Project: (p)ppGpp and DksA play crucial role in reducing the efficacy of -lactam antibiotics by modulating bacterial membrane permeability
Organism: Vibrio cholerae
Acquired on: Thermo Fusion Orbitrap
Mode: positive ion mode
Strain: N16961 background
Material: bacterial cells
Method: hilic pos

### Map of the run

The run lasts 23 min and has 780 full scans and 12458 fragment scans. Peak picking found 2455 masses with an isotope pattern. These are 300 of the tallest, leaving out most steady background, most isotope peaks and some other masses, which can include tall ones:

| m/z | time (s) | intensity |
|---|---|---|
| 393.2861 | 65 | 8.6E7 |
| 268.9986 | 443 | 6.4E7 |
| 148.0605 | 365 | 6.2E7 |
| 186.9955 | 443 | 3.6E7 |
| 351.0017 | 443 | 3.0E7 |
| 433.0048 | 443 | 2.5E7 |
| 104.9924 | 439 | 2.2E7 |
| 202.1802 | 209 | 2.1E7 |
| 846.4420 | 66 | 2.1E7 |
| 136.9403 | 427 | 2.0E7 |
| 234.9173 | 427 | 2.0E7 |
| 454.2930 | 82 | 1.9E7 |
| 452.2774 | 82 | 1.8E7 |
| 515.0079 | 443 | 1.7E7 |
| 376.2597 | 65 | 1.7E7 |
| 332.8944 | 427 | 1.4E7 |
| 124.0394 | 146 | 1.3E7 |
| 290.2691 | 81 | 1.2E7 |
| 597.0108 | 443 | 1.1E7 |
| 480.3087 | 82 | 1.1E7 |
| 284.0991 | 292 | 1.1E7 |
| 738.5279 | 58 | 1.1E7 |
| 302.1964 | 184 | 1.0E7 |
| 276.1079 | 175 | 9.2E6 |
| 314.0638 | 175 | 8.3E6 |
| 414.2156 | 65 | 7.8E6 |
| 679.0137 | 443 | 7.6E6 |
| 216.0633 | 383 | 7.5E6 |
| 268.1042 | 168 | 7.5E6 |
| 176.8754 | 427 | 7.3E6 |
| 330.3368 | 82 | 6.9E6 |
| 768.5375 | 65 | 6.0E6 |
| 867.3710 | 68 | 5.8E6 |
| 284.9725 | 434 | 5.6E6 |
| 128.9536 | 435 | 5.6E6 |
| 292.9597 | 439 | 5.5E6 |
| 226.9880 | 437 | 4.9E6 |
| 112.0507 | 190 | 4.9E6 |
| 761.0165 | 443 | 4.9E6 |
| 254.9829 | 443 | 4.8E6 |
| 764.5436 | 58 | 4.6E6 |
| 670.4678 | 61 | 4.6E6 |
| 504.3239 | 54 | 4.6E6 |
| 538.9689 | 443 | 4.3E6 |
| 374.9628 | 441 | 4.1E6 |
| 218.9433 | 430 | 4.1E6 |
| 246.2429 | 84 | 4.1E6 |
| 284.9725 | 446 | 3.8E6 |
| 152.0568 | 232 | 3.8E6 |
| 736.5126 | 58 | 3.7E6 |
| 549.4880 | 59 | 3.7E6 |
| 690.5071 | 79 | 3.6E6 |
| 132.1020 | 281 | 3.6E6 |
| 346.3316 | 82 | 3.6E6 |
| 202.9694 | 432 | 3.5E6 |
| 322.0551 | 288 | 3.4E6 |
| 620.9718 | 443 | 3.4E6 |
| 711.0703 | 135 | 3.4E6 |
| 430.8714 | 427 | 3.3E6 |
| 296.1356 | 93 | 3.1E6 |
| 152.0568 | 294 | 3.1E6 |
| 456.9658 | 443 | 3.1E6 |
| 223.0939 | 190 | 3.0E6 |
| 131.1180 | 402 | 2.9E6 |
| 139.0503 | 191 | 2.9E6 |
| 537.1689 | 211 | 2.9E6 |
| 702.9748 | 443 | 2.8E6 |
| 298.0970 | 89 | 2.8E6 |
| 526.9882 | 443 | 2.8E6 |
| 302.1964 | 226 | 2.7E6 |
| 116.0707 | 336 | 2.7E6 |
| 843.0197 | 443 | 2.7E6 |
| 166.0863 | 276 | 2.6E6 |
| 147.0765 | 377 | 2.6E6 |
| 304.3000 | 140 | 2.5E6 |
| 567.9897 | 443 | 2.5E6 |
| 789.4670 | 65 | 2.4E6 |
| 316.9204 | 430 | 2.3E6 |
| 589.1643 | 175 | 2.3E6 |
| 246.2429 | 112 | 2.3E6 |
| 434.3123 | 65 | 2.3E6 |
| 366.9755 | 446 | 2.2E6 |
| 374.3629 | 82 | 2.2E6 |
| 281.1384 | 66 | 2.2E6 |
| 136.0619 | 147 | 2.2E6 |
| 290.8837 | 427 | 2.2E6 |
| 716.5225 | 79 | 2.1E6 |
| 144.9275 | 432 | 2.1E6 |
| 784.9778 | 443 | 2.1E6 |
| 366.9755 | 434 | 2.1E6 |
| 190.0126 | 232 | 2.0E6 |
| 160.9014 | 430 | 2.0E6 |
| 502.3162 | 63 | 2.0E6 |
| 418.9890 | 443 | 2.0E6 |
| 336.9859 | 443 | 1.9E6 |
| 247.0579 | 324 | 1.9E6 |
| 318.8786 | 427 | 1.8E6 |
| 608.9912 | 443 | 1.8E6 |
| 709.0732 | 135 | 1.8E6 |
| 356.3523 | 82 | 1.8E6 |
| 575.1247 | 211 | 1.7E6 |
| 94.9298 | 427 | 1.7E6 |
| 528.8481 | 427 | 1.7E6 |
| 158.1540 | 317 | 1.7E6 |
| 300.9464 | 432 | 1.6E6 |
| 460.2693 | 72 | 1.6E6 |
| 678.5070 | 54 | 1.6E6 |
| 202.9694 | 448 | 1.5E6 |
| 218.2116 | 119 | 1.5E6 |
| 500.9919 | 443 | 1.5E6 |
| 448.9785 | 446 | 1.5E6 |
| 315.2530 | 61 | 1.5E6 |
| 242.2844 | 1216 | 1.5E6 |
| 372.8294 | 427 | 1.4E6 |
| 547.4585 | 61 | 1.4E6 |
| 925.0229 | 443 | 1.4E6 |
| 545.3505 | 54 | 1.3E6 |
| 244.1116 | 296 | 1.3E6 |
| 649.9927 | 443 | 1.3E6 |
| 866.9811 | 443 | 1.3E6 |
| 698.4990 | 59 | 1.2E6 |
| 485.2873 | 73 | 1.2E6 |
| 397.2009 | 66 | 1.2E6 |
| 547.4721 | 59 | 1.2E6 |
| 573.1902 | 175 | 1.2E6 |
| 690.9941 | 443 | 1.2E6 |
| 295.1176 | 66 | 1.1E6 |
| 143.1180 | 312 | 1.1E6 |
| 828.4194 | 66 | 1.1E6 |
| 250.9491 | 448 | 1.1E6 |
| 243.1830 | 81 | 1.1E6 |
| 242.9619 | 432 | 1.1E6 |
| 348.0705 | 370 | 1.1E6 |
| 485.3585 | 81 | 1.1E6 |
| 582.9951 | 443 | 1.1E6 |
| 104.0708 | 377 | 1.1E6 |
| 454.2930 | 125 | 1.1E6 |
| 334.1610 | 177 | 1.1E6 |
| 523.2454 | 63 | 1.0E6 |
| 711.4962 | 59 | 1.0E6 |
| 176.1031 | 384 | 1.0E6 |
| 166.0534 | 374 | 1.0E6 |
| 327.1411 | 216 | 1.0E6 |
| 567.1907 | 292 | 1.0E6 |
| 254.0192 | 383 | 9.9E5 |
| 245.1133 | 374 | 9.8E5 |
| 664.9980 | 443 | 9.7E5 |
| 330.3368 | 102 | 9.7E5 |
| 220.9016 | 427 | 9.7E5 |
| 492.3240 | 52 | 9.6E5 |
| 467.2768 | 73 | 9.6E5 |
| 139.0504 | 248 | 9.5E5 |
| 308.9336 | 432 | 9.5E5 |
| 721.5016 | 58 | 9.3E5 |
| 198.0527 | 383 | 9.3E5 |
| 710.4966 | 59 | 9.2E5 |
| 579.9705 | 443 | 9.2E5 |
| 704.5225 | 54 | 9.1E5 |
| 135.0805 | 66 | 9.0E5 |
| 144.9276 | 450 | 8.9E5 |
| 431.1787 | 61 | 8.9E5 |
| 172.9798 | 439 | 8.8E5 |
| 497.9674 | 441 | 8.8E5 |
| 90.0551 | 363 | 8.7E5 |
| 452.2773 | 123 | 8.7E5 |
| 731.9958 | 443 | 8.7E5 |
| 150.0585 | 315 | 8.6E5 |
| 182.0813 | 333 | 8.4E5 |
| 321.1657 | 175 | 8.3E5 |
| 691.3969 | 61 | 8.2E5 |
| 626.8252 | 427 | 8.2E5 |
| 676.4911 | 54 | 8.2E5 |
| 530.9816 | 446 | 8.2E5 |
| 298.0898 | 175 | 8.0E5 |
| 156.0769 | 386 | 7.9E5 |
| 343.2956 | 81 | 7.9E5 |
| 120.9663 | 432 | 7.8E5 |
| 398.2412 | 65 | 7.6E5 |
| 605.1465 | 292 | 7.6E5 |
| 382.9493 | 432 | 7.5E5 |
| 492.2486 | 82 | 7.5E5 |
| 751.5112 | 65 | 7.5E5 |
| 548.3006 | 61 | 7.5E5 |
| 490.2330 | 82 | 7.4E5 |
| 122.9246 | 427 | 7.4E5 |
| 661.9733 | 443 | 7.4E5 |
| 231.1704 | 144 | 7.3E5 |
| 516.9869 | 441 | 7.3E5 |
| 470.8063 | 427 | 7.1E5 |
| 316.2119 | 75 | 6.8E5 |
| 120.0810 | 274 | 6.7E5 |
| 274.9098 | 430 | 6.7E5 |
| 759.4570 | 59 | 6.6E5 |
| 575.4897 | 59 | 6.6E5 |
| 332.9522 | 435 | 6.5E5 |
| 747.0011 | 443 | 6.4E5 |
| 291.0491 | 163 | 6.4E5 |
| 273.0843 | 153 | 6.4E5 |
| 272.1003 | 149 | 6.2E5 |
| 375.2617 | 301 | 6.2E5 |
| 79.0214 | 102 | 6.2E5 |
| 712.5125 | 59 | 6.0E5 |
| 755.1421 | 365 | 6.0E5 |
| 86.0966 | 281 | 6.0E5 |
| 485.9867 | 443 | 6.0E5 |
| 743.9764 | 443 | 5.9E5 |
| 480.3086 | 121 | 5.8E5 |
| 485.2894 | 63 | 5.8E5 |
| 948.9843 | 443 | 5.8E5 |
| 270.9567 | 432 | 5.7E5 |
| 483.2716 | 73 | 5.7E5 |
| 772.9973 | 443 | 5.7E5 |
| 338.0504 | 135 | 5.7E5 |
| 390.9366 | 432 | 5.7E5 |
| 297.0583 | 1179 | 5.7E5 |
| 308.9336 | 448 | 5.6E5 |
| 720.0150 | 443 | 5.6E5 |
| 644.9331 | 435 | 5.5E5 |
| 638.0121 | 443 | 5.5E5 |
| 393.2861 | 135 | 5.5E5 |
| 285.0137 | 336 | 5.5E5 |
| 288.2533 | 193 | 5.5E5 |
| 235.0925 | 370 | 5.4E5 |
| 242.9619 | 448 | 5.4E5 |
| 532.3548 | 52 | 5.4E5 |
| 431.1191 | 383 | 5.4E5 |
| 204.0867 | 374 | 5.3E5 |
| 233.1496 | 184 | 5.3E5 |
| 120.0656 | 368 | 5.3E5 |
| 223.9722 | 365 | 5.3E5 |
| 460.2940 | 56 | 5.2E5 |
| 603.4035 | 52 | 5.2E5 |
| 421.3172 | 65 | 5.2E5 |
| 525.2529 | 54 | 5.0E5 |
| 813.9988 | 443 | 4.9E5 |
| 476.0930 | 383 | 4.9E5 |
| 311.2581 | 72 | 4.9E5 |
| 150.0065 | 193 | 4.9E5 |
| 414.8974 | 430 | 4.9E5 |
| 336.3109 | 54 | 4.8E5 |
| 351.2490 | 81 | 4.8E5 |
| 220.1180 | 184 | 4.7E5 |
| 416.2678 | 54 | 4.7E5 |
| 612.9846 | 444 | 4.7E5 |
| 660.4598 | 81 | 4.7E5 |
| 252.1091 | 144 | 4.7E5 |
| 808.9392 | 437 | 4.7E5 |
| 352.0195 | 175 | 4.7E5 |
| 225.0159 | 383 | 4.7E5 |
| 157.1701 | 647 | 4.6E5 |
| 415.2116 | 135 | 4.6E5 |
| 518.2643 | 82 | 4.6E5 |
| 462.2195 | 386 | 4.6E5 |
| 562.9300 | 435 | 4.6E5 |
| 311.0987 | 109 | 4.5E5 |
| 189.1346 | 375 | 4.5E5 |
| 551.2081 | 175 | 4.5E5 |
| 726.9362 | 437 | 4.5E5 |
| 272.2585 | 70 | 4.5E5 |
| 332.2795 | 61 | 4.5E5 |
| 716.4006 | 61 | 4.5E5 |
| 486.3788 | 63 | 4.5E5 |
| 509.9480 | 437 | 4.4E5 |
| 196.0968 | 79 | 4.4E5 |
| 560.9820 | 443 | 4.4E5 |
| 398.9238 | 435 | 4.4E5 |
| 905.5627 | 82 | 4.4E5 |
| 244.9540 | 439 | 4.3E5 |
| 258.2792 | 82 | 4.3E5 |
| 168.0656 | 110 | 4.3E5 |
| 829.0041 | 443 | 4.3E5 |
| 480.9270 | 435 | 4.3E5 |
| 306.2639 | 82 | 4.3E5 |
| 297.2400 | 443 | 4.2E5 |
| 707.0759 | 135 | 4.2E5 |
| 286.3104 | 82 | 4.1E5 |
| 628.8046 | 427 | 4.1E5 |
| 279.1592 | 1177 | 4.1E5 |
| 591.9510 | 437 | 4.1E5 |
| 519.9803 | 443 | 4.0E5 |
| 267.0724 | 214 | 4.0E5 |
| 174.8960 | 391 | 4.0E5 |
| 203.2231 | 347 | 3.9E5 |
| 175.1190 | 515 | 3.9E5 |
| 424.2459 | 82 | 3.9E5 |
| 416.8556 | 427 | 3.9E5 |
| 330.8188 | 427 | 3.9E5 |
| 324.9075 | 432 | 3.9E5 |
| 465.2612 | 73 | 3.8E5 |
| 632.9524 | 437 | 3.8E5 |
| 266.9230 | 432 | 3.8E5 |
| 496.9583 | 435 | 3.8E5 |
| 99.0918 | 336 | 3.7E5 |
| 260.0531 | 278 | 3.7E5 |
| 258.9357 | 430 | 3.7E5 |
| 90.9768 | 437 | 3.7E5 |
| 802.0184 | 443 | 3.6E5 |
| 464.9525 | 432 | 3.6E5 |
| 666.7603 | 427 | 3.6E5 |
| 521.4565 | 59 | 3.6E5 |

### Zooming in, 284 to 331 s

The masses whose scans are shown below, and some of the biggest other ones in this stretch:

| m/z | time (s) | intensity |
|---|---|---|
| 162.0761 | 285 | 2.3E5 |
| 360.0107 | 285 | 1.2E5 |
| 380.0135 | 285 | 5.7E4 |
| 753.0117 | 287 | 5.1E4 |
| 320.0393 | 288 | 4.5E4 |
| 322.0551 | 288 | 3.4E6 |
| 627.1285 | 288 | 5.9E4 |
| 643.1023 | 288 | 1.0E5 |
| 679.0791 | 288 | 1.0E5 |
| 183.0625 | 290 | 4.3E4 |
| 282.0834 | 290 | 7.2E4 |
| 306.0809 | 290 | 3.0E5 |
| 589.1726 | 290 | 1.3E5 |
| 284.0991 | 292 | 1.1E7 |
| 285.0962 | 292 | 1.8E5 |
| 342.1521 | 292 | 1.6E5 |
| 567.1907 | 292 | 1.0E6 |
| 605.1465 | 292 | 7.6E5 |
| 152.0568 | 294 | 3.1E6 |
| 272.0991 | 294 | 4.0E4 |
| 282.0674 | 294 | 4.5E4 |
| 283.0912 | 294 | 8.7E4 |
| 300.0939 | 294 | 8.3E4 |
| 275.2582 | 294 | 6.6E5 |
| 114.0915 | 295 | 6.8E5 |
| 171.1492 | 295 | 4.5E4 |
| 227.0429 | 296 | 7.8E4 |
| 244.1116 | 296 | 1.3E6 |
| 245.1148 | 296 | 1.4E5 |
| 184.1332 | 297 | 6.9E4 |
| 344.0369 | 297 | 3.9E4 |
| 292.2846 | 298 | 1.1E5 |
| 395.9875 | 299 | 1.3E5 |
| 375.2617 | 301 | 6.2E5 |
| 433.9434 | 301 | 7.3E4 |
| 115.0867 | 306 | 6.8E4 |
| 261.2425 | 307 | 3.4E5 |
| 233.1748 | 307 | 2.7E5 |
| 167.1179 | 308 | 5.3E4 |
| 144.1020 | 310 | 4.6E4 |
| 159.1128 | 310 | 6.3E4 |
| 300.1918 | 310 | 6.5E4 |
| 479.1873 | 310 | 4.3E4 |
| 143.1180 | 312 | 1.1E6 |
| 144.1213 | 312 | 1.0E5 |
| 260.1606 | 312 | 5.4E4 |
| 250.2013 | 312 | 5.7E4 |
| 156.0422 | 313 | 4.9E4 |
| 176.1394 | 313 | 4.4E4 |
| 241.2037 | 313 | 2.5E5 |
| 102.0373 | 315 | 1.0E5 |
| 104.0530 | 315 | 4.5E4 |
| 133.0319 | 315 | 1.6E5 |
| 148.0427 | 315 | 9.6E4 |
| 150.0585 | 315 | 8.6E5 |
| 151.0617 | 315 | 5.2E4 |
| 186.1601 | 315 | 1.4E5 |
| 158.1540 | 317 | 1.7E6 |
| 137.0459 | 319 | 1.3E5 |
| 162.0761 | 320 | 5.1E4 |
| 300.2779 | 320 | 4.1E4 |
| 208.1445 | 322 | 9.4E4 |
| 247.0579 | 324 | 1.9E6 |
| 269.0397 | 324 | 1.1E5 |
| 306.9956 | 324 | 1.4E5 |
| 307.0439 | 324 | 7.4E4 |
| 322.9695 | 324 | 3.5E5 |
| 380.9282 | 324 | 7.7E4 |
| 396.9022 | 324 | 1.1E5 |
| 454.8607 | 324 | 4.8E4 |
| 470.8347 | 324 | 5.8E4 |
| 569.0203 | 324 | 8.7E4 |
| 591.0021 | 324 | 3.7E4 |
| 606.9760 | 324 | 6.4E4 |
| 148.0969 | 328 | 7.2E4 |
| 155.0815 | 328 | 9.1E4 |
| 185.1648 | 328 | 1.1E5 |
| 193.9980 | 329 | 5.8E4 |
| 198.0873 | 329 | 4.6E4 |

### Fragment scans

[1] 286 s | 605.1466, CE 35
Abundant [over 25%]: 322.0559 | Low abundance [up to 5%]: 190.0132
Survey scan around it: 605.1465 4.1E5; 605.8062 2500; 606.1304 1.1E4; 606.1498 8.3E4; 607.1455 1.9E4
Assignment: Ion formula C20H26KN10O10+; adduct and structure open. This ion alone may not settle the call. Confidence 0.91.

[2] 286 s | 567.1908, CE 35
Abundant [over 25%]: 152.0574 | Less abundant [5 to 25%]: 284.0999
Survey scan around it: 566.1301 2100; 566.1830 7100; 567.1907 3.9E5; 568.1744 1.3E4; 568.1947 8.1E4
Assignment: Elutes with scan 1, and together they fit one molecule, C20H26N10O10, as [M+K]+ there and [M+H]+ here. The ion is then C20H27N10O10+.
Fragment ions:
  284.0999 C10H14N5O5+
  152.0574 C5H6N5O+

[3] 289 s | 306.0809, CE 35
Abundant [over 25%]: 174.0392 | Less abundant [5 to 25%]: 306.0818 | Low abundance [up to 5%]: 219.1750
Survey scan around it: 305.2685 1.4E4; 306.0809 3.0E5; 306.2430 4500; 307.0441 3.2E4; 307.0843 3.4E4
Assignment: Tentatively Guanosine, Nc1nc2c(ncn2C2OC(CO)C(O)C2O)c(=O)[nH]1 or a related isomer (C10H13N5O5, [M+Na]+). Confidence 0.56.
Ranked candidates for C10H13N5O5 [M+Na]+:
  Guanosine, Nc1nc2c(ncn2C2OC(CO)C(O)C2O)c(=O)[nH]1 24%
  9-pentofuranosyl-9H-purin-6-amine 1-oxide, N=c1c2ncn(C3OC(CO)C(O)C3O)c2ncn1O 3%
  none of these 73%
Fragment ions:
  306.0818 C10H13N5NaO5+ precursor
  174.0392 C5H5N5NaO+

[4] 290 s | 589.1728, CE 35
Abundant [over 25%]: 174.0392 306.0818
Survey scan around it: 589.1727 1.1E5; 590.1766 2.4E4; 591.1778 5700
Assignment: Appears at about the same time as scan 3, and together they fit one molecule, C10H13N5O5, as [M+Na]+ there and [2M+Na]+ here. Tentatively Guanosine, Nc1nc2c(ncn2C2OC(CO)C(O)C2O)c(=O)[nH]1 or a related isomer (C10H13N5O5, [2M+Na]+). This ion alone may not settle the call. Confidence 0.52.
Fragment ions:
  174.0392 C5H5N5NaO+

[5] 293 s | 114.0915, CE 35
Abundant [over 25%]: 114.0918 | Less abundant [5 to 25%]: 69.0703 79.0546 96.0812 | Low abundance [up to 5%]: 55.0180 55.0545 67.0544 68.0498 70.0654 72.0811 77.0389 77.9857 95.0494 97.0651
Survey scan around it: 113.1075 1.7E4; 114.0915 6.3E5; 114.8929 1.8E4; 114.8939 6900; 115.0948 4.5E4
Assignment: Ion formula C6H12NO+; adduct and structure open. Confidence 1.00.
Fragment ions:
  114.0918 C6H12NO+ precursor
  97.0651 C6H9O+ loss of NH3
  96.0812 C6H10N+ loss of H2O
  79.0546 C6H7+ loss of H2O + NH3
  72.0811 C4H10N+ loss of C2H2O
  70.0654 C4H8N+ loss of C2H4O
  69.0703 C5H9+ loss of CH3NO
  68.0498 C4H6N+ loss of C2H6O
  67.0544 C5H7+ loss of CH5NO
  55.0545 C4H7+ loss of C2H5NO
  55.0180 C3H3O+ loss of C3H9N

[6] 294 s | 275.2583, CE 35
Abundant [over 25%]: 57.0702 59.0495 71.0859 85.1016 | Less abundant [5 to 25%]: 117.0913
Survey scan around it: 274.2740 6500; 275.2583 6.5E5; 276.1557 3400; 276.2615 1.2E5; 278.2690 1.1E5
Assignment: C16H35O3+; most likely C16H34O3 as [M+H]+. No structure assigned. Confidence 0.99.
Ranked candidates for C16H34O3 [M+H]+:
  1-(1-decoxypropan-2-yloxy)propan-2-ol, CCCCCCCCCCOCC(C)OCC(C)O 11%
  CC(C)CCCC(C)CCOCC(C)OCC(C)O (in silico) 8%
  none of these 81%
Fragment ions:
  117.0913 C6H13O2+
  85.1016 C6H13+
  71.0859 C5H11+
  59.0495 C3H7O+
  57.0702 C4H9+

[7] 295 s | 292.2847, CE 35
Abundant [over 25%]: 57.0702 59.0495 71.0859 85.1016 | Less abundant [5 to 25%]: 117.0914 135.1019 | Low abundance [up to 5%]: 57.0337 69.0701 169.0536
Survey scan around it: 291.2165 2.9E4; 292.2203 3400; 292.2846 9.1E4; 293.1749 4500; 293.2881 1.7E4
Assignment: C16H38NO3+; most likely C16H34O3 as [M+NH4]+. No structure assigned. Confidence 0.95.
Fragment ions:
  135.1019 C6H15O3+
  117.0914 C6H13O2+
  85.1016 C6H13+
  71.0859 C5H11+
  59.0495 C3H7O+
  57.0702 C4H9+

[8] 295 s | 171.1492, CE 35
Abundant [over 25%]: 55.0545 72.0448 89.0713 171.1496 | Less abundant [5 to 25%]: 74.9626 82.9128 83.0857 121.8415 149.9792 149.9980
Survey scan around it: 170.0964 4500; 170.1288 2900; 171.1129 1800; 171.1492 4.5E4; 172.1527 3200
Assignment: C9H19N2O+; most likely C9H18N2O as [M+H]+. No structure assigned. Confidence 0.95.
Ranked candidates for C9H18N2O [M+H]+:
  3-Cyclohexyl-1,1-dimethylurea, CN(C)C(=O)NC1CCCCC1 25%
  none of these 75%
Fragment ions:
  171.1496 C9H19N2O+ precursor
  89.0713 C3H9N2O+ loss of C6H10
  83.0857 C6H11+ loss of C3H8N2O
  72.0448 C3H6NO+ loss of C6H13N
  55.0545 C4H7+

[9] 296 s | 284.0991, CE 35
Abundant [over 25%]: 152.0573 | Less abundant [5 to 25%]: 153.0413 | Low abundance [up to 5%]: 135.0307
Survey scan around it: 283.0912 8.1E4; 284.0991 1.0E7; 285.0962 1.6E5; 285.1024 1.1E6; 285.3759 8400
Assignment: Appears at about the same time as scan 3, and together they fit one molecule, C10H13N5O5, as [M+Na]+ there and [M+H]+ here. That would make the ion C10H14N5O5+.
Ranked candidates for C10H13N5O5 [M+H]+:
  Guanosine, Nc1nc2c(ncn2C2OC(CO)C(O)C2O)c(=O)[nH]1 43%
  none of these 57%
Fragment ions:
  153.0413 C5H5N4O2+
  152.0573 C5H6N5O+
  135.0307 C5H3N4O+

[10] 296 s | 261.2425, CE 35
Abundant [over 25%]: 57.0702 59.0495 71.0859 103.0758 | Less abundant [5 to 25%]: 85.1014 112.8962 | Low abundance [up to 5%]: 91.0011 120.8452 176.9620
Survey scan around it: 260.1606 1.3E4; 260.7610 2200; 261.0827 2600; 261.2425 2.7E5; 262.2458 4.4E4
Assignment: C15H33O3+; most likely C15H32O3 as [M+H]+. No structure assigned. Confidence 0.97. Likely class: Organooxygen compounds.
Ranked candidates for C15H32O3 [M+H]+:
  1-[2-(2-methoxyethoxy)ethoxy]decane, CCCCCCCCCCOCCOCCOC 45%
  none of these 55%
Fragment ions:
  103.0758 C5H11O2+
  85.1014 C6H13+
  71.0859 C5H11+
  59.0495 C3H7O+
  57.0702 C4H9+

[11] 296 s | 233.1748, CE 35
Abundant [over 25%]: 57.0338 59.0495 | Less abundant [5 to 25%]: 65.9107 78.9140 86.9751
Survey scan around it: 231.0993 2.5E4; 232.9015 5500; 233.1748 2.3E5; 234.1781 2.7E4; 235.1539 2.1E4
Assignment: Ion formula C12H25O4+; adduct and structure open. Confidence 0.97.
Ranked candidates:
  CC=COCC(C)OCC(C)OCC(C)O as [M+H]+ 5%
  Tetrapropylene glycol, CC(O)COC(C)COC(C)COC(C)CO as [M+H-H2O]+ 5%
  CC=COC(C)COCC(C)OCC(C)O as [M+H]+ (in silico) 4%
  none of these 86%
Fragment ions:
  59.0495 C3H7O+
  57.0338 C3H5O+

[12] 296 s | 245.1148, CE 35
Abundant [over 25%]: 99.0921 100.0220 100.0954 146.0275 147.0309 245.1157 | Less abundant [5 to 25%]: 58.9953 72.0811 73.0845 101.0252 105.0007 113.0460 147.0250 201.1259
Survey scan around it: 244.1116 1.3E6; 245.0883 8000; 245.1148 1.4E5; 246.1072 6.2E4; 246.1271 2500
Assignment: Tentative composition C10H18N3O2S+. What was isolated is the M+1 isotope of that ion. Confidence 0.80.

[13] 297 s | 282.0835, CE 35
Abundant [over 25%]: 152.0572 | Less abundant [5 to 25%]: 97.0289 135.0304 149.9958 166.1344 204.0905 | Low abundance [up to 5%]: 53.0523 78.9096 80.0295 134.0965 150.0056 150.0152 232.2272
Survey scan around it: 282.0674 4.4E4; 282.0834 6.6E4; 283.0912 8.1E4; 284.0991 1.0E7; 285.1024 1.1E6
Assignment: C10H12N5O5+; most likely C10H11N5O5 as [M+H]+. No structure assigned. Confidence 0.86.
Ranked candidates for C10H11N5O5 [M+H]+:
  N=C1N=C2C(=NCN2C(C=O)OC(C=O)CO)C(=O)N1 10%
  Nc1nc2c(ncn2C2OC(C=O)C(O)C2O)c(=O)[nH]1 8%
  none of these 82%
Fragment ions:
  152.0572 C5H6N5O+
  135.0304 C5H3N4O+
  97.0289 C5H5O2+

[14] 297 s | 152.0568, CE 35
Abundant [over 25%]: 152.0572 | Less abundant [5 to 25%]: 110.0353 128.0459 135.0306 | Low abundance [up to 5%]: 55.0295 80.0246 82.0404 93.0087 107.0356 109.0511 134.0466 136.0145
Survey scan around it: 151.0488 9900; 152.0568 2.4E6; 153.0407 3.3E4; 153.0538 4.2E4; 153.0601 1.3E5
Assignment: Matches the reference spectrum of guanine. Formula C5H5N5O, ion [M+H]+, structure Nc1nc2nc[nH]c2c(=O)[nH]1. Belongs to Imidazopyrimidines.
Fragment ions:
  152.0572 C5H6N5O+ precursor
  135.0306 C5H3N4O+ loss of NH3
  134.0466 C5H4N5+ loss of H2O
  110.0353 C4H4N3O+ loss of CH2N2
  109.0511 C4H5N4+ loss of HNCO

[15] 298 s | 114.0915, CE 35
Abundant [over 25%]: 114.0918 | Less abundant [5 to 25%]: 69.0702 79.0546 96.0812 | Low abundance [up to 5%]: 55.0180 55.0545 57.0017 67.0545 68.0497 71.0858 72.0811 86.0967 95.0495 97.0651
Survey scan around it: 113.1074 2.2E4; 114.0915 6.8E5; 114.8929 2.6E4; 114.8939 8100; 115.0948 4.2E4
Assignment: Ion formula C6H12NO+; adduct and structure open. Confidence 1.00.
Fragment ions:
  114.0918 C6H12NO+ precursor
  97.0651 C6H9O+ loss of NH3
  96.0812 C6H10N+ loss of H2O
  86.0967 C5H12N+ loss of CO
  79.0546 C6H7+ loss of H2O + NH3
  72.0811 C4H10N+ loss of C2H2O
  71.0858 C5H11+ loss of HNCO
  69.0702 C5H9+ loss of CH3NO
  68.0497 C4H6N+ loss of C2H6O
  67.0545 C5H7+ loss of CH5NO
  55.0545 C4H7+ loss of C2H5NO
  55.0180 C3H3O+ loss of C3H9N

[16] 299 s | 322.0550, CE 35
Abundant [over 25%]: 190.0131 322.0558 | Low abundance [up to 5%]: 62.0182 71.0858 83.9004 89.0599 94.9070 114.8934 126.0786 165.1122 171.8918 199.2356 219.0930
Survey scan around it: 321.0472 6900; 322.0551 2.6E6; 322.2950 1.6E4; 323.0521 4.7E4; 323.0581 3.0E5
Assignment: Elutes with scan 3, and the two masses fit one molecule, C10H13N5O5, as [M+Na]+ there and [M+K]+ here. That would make the ion C10H13KN5O5+.
Fragment ions:
  322.0558 C10H13KN5O5+ precursor
  190.0131 C5H5KN5O+
  89.0599 C4H9O2+

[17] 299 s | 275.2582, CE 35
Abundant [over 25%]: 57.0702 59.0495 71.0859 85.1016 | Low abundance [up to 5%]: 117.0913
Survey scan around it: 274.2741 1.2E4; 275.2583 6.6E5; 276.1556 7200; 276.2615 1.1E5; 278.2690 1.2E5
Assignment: C16H35O3+; most likely C16H34O3 as [M+H]+. No structure assigned. Confidence 0.99.
Ranked candidates for C16H34O3 [M+H]+:
  1-(1-decoxypropan-2-yloxy)propan-2-ol, CCCCCCCCCCOCC(C)OCC(C)O 11%
  CC(C)CCCC(C)CCOCC(C)OCC(C)O (in silico) 8%
  none of these 81%
Fragment ions:
  117.0913 C6H13O2+
  85.1016 C6H13+
  71.0859 C5H11+
  59.0495 C3H7O+
  57.0702 C4H9+

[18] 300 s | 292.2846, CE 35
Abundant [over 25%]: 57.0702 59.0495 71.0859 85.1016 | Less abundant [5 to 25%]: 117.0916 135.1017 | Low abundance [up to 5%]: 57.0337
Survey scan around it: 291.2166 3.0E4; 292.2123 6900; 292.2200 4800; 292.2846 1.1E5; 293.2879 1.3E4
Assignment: C16H38NO3+; most likely C16H34O3 as [M+NH4]+. No structure assigned. Confidence 0.95.
Fragment ions:
  135.1017 C6H15O3+
  117.0916 C6H13O2+
  85.1016 C6H13+
  71.0859 C5H11+
  59.0495 C3H7O+
  57.0702 C4H9+

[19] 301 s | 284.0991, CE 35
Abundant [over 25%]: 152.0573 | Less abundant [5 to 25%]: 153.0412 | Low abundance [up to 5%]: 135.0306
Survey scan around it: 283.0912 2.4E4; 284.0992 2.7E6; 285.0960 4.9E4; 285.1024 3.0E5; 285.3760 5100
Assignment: Appears at about the same time as scan 3, and together they fit one molecule, C10H13N5O5, as [M+Na]+ there and [M+H]+ here. So this ion is probably C10H14N5O5+.
Ranked candidates for C10H13N5O5 [M+H]+:
  Guanosine, Nc1nc2c(ncn2C2OC(CO)C(O)C2O)c(=O)[nH]1 43%
  none of these 57%
Fragment ions:
  153.0412 C5H5N4O2+
  152.0573 C5H6N5O+

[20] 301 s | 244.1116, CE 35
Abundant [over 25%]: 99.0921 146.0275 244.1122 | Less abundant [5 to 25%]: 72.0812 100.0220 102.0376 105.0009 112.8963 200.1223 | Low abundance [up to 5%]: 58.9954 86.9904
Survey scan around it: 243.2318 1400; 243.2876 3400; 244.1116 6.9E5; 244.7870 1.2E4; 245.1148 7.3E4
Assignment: Tentative composition C10H18N3O2S+. Confidence 0.81.
Fragment ions:
  244.1122 C10H18N3O2S+ precursor
  200.1223 C9H18N3S+ loss of CO2
  146.0275 C5H8NO2S+ loss of C5H10N2
  105.0009 C3H5O2S+
  102.0376 C4H8NS+
  100.0220 C4H6NS+
  99.0921 C5H11N2+
  72.0812 C4H10N+

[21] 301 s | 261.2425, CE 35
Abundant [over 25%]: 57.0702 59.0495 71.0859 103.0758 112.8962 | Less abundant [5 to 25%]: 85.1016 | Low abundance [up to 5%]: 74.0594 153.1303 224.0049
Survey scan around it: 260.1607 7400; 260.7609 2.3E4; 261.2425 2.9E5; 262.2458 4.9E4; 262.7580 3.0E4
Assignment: C15H33O3+; most likely C15H32O3 as [M+H]+. No structure assigned. Confidence 0.97. Likely class: Organooxygen compounds.
Ranked candidates for C15H32O3 [M+H]+:
  1-[2-(2-methoxyethoxy)ethoxy]decane, CCCCCCCCCCOCCOCCOC 45%
  none of these 55%
Fragment ions:
  103.0758 C5H11O2+
  85.1016 C6H13+
  71.0859 C5H11+
  59.0495 C3H7O+
  57.0702 C4H9+

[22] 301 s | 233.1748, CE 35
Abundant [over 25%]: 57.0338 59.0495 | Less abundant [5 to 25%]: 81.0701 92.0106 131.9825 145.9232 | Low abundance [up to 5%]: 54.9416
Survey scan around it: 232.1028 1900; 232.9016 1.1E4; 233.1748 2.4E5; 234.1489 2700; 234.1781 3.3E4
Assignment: Ion formula C12H25O4+; adduct and structure open. Confidence 0.98.
Ranked candidates:
  C=CCOCC(C)OCC(C)OCC(C)O as [M+H]+ 5%
  Tetrapropylene glycol, CC(O)COC(C)COC(C)COC(C)CO as [M+H-H2O]+ 5%
  none of these 90%
Fragment ions:
  81.0701 C6H9+
  59.0495 C3H7O+
  57.0338 C3H5O+

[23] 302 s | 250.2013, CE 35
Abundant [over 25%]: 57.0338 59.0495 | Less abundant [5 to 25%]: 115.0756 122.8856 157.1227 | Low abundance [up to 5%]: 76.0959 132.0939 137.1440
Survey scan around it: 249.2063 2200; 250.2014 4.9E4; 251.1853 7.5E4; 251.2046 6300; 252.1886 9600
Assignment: Tentative composition C12H28NO4+. Confidence 0.67.
Fragment ions:
  157.1227 C9H17O2+
  115.0756 C6H11O2+
  59.0495 C3H7O+
  57.0338 C3H5O+

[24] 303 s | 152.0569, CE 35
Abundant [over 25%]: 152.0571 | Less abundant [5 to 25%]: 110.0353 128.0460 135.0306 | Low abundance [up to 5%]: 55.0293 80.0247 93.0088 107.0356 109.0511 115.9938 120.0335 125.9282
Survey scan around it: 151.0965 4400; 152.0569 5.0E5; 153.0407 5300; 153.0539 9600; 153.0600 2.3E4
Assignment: Ion formula C5H6N5O+; adduct and structure open. Confidence 1.00. Likely class: Imidazopyrimidines.
Fragment ions:
  152.0571 C5H6N5O+ precursor
  135.0306 C5H3N4O+ loss of NH3
  110.0353 C4H4N3O+ loss of CH2N2
  109.0511 C4H5N4+ loss of HNCO
  107.0356 C4H3N4+ loss of CH3NO
  93.0088 C4HN2O+ loss of CH5N3
  80.0247 C3H2N3+ loss of C2H4N2O
  55.0293 C2H3N2+ loss of C3H3N3O

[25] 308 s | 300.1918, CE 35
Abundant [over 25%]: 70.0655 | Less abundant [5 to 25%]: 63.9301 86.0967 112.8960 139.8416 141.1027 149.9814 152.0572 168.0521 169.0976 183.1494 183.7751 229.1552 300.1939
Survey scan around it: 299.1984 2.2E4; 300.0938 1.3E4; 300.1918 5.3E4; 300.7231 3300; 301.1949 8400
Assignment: C14H26N3O4+; most likely C14H25N3O4 as [M+H]+. No structure assigned. Confidence 0.81.
Ranked candidates for C14H25N3O4 [M+H]+:
  Ala-Pro-Ile, CCC(C)C(NC(=O)C1CCCN1C(=O)C(C)N)C(=O)O 17%
  Ala-Pro-Leu, CC(C)CC(NC(=O)C1CCCN1C(=O)C(C)N)C(=O)O 11%
  Ile-Pro-Ala, CCC(C)C(N)C(=O)N1CCCC1C(=O)NC(C)C(=O)O 5%
  Pro-Ile-Ala, CCC(C)C(NC(=O)C1CCCN1)C(=O)NC(C)C(=O)O 4%
  CCC(C)C(NC(=O)C1CCCN1C(=O)CNC)C(=O)O (in silico) 3%
  none of these 60%
Fragment ions:
  300.1939 C14H26N3O4+ precursor
  229.1552 C11H21N2O3+ loss of C3H5NO
  183.1494 C10H19N2O+
  169.0976 C8H13N2O2+
  141.1027 C7H13N2O+
  86.0967 C5H12N+
  70.0655 C4H8N+

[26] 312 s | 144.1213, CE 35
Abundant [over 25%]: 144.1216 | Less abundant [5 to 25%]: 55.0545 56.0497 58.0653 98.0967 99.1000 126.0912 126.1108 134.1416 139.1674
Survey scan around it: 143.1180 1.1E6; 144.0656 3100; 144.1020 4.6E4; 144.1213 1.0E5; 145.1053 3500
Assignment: C7H15N2O+; most likely C7H14N2O as [M+H]+. No structure assigned. What was isolated is the M+1 isotope of that ion. Confidence 0.83.

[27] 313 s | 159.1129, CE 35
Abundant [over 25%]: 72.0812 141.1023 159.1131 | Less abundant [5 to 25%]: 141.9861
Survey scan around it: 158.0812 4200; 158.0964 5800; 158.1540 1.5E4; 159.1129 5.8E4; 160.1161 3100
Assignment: C7H15N2O2+; most likely C7H14N2O2 as [M+H]+. No structure assigned. Confidence 0.83.
Ranked candidates for C7H11NO2 [M+NH4]+:
  Guvacoline, COC(=O)C1=CCCNC1 14%
  none of these 86%
Fragment ions:
  159.1131 C7H15N2O2+ precursor
  141.1023 C7H13N2O+ loss of H2O
  72.0812 C4H10N+ loss of C3H5NO2

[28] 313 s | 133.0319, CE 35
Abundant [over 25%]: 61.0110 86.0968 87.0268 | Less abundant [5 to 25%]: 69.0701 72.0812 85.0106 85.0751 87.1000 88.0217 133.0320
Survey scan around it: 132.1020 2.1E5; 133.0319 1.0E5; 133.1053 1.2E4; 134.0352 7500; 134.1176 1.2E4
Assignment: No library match. No confident formula. Mass differences fit CH2O2 to 87.0268.

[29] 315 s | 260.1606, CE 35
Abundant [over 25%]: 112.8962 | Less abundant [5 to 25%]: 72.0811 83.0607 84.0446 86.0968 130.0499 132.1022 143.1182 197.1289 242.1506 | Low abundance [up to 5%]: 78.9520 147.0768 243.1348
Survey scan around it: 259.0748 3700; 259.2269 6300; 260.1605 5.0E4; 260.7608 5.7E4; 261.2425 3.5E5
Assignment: C11H22N3O4+; most likely C11H21N3O4 as [M+H]+. No structure assigned. Some main peaks are unassigned, so the spectrum may be mixed. The spectrum may be mixed.

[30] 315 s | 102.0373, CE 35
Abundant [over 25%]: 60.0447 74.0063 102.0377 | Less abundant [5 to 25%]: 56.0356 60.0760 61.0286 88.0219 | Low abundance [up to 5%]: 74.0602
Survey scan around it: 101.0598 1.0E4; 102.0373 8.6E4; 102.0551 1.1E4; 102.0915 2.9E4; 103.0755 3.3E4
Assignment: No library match. No confident formula. Mass differences fit C2H4 to 74.0063.

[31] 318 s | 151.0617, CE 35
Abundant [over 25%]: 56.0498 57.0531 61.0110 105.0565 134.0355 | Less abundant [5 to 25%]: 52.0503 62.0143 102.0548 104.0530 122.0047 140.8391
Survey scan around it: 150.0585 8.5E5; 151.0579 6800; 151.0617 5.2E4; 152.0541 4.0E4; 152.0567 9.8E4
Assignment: Likely Methionine, CSCCC(N)C(=O)O (C5H11NO2S, [M+H]+). Confidence 0.86. Likely class: Carboxylic acids and derivatives. What was isolated is the M+1 isotope of that ion.

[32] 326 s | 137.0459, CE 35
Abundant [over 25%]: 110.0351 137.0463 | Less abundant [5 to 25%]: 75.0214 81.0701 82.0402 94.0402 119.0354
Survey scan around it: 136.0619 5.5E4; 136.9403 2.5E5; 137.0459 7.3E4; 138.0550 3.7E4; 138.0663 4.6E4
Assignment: Tentatively Hypoxanthine, Oc1ncnc2nc[nH]c12 (C5H4N4O, [M+H]+). Confidence 0.66. Likely class: Imidazopyrimidines. The spectrum may be mixed.
Ranked candidates for C5H4N4O [M+H]+:
  Hypoxanthine, Oc1ncnc2nc[nH]c12 66%
  Allopurinol, Oc1ncnc2n[nH]cc12 7%
  none of these 27%
Fragment ions:
  137.0463 C5H5N4O+ precursor
  119.0354 C5H3N4+ loss of H2O
  110.0351 C4H4N3O+ loss of HCN
  94.0402 C4H4N3+ loss of HNCO
  82.0402 C3H4N3+ loss of C2HNO

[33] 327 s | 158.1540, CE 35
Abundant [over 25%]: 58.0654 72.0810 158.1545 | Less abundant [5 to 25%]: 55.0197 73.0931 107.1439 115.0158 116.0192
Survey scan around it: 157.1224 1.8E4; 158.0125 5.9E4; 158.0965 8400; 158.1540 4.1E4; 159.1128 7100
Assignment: Ion formula C9H20NO+; adduct and structure open. Confidence 0.94.
Ranked candidates:
  2,2,6,6-Tetramethyl-4-piperidinol, CC1(C)CC(O)CC(C)(C)N1 as [M+H]+ 20%
  1-(1,1-dimethylpiperidin-1-ium-2-yl)ethanol, CC(O)C1CCCC[N+]1(C)C as [M]+ 6%
  5-methyl-2-(methylamino)heptan-4-one, CCC(C)C(=O)CC(C)NC as [M+H]+ 3%
  none of these 71%
Fragment ions:
  158.1545 C9H20NO+ precursor
  72.0810 C4H10N+ loss of C5H10O
  58.0654 C3H8N+

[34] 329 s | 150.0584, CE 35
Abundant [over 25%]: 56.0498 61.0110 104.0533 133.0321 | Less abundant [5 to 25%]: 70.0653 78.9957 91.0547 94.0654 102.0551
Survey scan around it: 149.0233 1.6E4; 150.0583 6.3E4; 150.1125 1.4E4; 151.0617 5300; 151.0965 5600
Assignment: [M+H]+ of Methionine (C5H11NO2S); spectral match. CSCCC(N)C(=O)O. Class: Carboxylic acids and derivatives.
Fragment ions:
  133.0321 C5H9O2S+ loss of NH3
  104.0533 C4H10NS+ loss of CH2O2
  102.0551 C4H8NO2+ loss of CH4S
  61.0110 C2H5S+ loss of C3H7NO2
  56.0498 C3H6N+ loss of C2H6O2S

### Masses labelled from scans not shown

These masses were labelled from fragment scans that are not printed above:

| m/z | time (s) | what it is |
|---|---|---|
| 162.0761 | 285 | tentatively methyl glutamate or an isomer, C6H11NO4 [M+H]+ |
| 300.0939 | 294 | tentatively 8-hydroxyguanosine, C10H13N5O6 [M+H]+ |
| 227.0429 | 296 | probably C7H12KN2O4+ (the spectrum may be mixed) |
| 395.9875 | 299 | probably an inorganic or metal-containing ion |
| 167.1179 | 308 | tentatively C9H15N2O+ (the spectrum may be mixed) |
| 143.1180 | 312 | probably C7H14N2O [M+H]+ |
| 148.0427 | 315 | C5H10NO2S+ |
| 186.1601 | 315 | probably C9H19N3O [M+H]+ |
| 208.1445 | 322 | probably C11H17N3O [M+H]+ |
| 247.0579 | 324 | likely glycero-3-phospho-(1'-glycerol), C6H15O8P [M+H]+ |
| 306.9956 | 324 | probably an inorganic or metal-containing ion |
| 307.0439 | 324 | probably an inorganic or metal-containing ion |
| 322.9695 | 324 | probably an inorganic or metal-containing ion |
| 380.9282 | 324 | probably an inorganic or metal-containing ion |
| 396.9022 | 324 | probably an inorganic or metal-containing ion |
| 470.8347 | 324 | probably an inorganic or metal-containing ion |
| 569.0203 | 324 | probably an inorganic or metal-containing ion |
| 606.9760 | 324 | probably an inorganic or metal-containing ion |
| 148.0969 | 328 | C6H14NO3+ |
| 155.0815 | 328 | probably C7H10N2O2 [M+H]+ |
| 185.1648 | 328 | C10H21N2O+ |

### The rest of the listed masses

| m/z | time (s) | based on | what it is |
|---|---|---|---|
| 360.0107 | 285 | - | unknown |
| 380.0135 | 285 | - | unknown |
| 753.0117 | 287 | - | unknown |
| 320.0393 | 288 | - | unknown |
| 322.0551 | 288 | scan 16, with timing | probably [M+K]+ of the molecule that gives 306.0809 (tentatively Guanosine or an isomer) |
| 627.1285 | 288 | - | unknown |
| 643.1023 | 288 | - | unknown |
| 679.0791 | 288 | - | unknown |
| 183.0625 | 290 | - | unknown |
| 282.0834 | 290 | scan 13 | probably C10H11N5O5 [M+H]+ |
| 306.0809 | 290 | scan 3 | tentatively Guanosine or an isomer, C10H13N5O5 [M+Na]+ |
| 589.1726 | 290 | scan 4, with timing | probably [2M+Na]+ of the molecule that gives 306.0809 (tentatively Guanosine or an isomer) |
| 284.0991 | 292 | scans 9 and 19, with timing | probably [M+H]+ of the molecule that gives 306.0809 (tentatively Guanosine or an isomer) |
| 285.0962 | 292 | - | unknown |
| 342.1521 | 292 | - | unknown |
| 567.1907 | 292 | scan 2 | C20H27N10O10+ |
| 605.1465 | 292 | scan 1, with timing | probably [2M+K]+ of the molecule that gives 306.0809 (tentatively Guanosine or an isomer) |
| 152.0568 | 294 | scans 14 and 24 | putatively guanine, C5H5N5O [M+H]+ |
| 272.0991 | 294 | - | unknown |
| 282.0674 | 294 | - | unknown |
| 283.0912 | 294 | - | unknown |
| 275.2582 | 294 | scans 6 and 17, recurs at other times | probably C16H34O3 [M+H]+ (perhaps background, or a peak's tail) |
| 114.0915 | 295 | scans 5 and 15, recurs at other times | C6H12NO+ (perhaps background, or a peak's tail) |
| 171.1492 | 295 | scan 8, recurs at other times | probably C9H18N2O [M+H]+ (perhaps background, or a peak's tail) |
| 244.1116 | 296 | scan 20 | tentatively C10H18N3O2S+ |
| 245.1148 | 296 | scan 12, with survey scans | probably an isotope peak of 244.1116 |
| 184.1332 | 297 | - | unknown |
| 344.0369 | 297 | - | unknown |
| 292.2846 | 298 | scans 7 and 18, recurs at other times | probably C16H34O3 [M+NH4]+ (perhaps background, or a peak's tail) |
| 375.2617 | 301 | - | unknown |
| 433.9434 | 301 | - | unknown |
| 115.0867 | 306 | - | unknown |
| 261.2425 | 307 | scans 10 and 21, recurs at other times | probably C15H32O3 [M+H]+ (perhaps background, or a peak's tail) |
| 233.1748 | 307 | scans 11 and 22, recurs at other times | C12H25O4+ (perhaps background, or a peak's tail) |
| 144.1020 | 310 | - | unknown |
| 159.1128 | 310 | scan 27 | probably C7H14N2O2 [M+H]+ |
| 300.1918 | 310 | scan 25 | probably C14H25N3O4 [M+H]+ |
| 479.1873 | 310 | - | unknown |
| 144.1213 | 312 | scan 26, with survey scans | probably an isotope peak of 143.1180 |
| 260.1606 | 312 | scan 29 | probably C11H21N3O4 [M+H]+ (the spectrum may be mixed) |
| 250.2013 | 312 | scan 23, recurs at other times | tentatively C12H28NO4+ (perhaps background, or a peak's tail) |
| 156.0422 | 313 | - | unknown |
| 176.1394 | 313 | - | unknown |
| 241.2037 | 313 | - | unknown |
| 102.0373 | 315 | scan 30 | unknown |
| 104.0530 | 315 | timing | probably an in-source fragment of the molecule that gives 150.0585 (putatively Methionine) |
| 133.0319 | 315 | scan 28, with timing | probably [M+H-NH3]+ of the molecule that gives 150.0585 (putatively Methionine) |
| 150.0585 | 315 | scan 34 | putatively Methionine, C5H11NO2S [M+H]+ |
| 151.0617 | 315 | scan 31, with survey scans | probably an isotope peak of 150.0585 |
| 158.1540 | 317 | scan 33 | C9H20NO+ |
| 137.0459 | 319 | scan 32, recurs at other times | tentatively Hypoxanthine, C5H4N4O [M+H]+ (the spectrum may be mixed) (perhaps background, or a peak's tail) |
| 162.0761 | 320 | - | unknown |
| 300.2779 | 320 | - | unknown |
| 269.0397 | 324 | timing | probably [M+Na]+ of the molecule that gives 247.0579 (likely glycero-3-phospho-(1'-glycerol)) |
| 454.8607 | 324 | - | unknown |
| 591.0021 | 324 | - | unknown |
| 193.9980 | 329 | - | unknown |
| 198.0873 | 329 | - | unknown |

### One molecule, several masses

- At 290 s, 5 masses probably come from one molecule, tentatively Guanosine or an isomer (C10H13N5O5): 306.0809 [M+Na]+, 284.0991 [M+H]+, 322.0551 [M+K]+, 589.1726 [2M+Na]+ and 605.1465 [2M+K]+.
- At 315 s, 3 masses probably come from one molecule, putatively Methionine (C5H11NO2S): 150.0585 [M+H]+, 133.0319 [M+H-NH3]+ and 104.0530 fragment.
- At 324 s, 2 masses probably come from one molecule, likely glycero-3-phospho-(1'-glycerol) (C6H15O8P): 247.0579 [M+H]+ and 269.0397 [M+Na]+.